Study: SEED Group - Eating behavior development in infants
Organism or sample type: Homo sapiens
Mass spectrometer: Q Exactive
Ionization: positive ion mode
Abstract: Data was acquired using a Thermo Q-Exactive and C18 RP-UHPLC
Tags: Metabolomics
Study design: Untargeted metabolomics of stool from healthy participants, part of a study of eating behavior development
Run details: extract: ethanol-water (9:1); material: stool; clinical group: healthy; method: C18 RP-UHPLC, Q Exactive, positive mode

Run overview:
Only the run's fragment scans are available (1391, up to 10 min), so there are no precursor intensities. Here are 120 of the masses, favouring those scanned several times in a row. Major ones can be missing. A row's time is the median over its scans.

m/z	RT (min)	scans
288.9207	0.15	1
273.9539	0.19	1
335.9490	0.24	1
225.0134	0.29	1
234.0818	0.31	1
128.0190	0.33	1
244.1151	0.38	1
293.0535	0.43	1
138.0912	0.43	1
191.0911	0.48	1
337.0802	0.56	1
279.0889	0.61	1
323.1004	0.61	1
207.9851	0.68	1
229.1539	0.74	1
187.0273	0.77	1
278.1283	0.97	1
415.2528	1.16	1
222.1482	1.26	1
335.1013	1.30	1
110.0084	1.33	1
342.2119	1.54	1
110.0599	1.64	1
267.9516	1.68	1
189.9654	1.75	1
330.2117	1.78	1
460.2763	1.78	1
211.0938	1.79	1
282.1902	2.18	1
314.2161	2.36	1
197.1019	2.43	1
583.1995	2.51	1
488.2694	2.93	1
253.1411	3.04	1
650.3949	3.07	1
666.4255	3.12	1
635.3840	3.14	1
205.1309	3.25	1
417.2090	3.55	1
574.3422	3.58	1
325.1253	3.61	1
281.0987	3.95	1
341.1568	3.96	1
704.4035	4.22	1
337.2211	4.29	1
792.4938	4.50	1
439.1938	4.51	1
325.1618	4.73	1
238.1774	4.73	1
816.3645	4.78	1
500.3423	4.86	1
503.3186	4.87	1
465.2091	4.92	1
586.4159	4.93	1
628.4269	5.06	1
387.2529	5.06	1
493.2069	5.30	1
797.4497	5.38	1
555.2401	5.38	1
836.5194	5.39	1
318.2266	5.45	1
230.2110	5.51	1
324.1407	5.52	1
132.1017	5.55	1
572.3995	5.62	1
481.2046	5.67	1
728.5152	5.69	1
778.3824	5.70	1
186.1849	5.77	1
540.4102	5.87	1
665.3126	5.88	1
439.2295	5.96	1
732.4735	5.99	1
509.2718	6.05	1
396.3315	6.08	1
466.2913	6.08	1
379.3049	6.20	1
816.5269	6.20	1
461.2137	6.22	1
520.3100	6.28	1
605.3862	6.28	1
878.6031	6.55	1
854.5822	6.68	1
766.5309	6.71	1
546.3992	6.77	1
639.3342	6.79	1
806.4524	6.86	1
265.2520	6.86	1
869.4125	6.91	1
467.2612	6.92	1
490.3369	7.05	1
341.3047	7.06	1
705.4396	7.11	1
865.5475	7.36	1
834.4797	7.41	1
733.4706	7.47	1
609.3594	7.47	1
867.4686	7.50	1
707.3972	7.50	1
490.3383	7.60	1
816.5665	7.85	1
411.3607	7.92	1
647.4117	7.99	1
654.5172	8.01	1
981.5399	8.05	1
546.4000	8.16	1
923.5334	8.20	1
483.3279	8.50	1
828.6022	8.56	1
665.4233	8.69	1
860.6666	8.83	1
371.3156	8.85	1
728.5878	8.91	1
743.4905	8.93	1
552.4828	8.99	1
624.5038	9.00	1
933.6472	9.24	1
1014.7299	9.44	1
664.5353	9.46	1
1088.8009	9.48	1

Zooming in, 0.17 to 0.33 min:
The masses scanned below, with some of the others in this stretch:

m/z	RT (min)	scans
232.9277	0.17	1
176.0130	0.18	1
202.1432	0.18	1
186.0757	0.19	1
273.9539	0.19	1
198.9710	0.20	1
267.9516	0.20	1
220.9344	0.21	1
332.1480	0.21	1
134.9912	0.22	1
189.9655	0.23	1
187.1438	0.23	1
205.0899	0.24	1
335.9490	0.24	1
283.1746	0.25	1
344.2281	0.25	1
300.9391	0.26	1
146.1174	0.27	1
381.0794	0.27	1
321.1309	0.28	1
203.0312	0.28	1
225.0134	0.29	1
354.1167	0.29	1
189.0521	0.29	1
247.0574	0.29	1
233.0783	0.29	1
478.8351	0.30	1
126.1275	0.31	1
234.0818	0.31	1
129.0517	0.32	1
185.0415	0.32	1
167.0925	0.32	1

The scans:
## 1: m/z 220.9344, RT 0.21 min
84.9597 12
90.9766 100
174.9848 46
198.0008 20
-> Likely inorganic or metal-containing ion. Confidence 0.80.

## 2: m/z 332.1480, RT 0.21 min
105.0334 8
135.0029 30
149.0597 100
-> Tentatively Diethylene glycol dibenzoate, O=C(OCCOCCOC(=O)c1ccccc1)c1ccccc1 (C18H18O5, [M+NH4]+). A better scan would help confirm this. Confidence 0.64.
Chance of each structure for C18H18O5 [M+NH4]+:
  Diethylene glycol dibenzoate, O=C(OCCOCCOC(=O)c1ccccc1)c1ccccc1: 0.64
  other: 0.36
Peaks:
  105.0334 = C7H5O+
  149.0597 = C9H9O2+

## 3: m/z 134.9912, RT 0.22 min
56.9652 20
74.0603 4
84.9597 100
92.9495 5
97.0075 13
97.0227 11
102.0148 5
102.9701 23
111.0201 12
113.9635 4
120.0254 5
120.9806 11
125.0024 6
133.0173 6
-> Likely inorganic or metal-containing ion. A better scan would help confirm this. Confidence 0.78.

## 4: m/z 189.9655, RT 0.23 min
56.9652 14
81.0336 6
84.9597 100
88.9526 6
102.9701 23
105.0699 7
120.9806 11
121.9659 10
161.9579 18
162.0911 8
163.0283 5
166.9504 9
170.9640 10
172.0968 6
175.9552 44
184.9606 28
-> Likely inorganic or metal-containing ion. Confidence 0.80.

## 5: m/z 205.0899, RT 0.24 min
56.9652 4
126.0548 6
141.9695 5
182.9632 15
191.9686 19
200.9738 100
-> Tentative composition C8H14NO5+. What was isolated is the M+1 isotope of that ion.

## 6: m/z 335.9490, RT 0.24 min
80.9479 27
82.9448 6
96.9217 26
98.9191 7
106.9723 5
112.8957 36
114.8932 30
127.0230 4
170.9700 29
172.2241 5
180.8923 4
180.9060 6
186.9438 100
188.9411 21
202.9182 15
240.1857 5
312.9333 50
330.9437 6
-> Likely inorganic or metal-containing ion. Confidence 0.80.

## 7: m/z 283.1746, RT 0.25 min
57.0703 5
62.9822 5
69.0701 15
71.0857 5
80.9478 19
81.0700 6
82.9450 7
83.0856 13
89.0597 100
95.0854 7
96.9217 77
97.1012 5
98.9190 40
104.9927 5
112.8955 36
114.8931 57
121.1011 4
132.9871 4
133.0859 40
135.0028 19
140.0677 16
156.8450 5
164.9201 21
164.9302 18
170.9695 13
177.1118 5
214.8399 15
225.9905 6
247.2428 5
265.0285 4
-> Ion formula C12H27O7+; adduct and structure open. A better scan would help confirm this. Some main peaks are unassigned, so the spectrum may be mixed.

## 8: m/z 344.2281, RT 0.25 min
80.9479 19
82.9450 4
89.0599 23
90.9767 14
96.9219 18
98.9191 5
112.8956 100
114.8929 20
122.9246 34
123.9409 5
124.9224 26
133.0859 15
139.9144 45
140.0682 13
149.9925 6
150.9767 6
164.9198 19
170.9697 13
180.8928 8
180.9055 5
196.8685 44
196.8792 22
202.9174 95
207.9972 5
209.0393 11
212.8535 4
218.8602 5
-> Tentative composition C14H34NO8+. A better scan would help confirm this. Some main peaks are unassigned, so the spectrum may be mixed.

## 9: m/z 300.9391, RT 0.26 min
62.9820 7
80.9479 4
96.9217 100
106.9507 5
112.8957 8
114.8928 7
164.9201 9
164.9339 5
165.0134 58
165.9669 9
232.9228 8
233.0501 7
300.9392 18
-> Likely inorganic or metal-containing ion. A better scan would help confirm this. Confidence 0.78.

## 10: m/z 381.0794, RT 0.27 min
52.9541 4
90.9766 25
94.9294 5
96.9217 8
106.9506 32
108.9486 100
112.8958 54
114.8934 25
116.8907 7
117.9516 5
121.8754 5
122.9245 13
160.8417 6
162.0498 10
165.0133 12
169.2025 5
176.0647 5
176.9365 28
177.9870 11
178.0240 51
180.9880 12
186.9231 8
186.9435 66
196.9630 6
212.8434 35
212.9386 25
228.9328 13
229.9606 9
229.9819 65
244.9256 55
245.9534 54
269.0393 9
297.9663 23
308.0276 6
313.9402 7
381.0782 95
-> Tentative composition C15H18NaO10+. Another ion of the same compound would help confirm this. Some main peaks are unassigned, so the spectrum may be mixed.

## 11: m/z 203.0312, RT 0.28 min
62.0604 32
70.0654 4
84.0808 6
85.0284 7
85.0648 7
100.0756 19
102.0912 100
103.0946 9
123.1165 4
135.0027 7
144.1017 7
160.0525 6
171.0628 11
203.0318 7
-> Tentative composition C6H12KO5+. Another ion of the same compound would help confirm this.

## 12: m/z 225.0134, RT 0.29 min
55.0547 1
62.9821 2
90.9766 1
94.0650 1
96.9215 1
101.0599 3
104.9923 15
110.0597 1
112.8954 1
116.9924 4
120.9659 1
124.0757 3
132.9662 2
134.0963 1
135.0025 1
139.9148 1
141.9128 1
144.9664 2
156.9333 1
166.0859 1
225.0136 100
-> Tentative composition C4H11NaO7P+. A better scan would help confirm this.

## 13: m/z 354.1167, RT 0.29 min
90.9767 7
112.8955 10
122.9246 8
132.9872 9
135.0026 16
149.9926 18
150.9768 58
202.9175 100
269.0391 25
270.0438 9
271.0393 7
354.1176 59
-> Tentative composition C14H21NNaO8+. Another ion of the same compound would help confirm this. Some main peaks are unassigned, so the spectrum may be mixed.

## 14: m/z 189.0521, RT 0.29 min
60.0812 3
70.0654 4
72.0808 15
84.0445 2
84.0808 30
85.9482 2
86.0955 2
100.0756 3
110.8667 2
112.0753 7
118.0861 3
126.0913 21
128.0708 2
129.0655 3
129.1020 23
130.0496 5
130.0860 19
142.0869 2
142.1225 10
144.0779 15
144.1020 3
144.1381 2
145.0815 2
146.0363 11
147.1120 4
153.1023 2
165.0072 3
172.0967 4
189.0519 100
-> Fragments with one fitting formula: 130.0496 C5H8NO3+, 129.0655 C5H9N2O2+, 84.0808 C5H10N+, 84.0445 C4H6NO+, 72.0808 C4H10N+, 70.0654 C4H8N+, 60.0812 C3H10N+.

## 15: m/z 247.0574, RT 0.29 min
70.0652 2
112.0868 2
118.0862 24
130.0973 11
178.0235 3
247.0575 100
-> Fragments with one fitting formula: 118.0862 C5H12NO2+, 70.0652 C4H8N+.

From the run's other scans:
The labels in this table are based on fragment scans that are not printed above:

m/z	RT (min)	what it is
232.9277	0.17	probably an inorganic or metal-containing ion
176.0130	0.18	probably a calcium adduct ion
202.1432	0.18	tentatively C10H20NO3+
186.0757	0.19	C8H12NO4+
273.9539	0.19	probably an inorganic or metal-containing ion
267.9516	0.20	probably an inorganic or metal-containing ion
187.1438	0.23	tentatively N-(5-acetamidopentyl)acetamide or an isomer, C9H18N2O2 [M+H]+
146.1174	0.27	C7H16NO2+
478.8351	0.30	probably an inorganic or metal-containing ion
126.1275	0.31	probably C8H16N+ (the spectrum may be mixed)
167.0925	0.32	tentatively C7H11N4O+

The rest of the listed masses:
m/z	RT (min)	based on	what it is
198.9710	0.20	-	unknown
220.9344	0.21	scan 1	probably an inorganic or metal-containing ion
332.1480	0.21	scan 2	tentatively Diethylene glycol dibenzoate, C18H18O5 [M+NH4]+, usually a lab contaminant
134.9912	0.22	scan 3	probably an inorganic or metal-containing ion
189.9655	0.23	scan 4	probably an inorganic or metal-containing ion
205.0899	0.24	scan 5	perhaps an isotope peak of C8H14NO5+
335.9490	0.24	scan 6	probably an inorganic or metal-containing ion
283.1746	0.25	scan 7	probably C12H27O7+ (the spectrum may be mixed)
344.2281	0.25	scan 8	tentatively C14H34NO8+ (the spectrum may be mixed)
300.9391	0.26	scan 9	probably an inorganic or metal-containing ion
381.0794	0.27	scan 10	tentatively C15H18NaO10+ (the spectrum may be mixed)
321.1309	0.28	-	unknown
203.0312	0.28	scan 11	tentatively C6H12KO5+
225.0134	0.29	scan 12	tentatively C4H11NaO7P+
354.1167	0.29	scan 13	tentatively C14H21NNaO8+ (the spectrum may be mixed)
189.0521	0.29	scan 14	unknown
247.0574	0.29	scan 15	unknown
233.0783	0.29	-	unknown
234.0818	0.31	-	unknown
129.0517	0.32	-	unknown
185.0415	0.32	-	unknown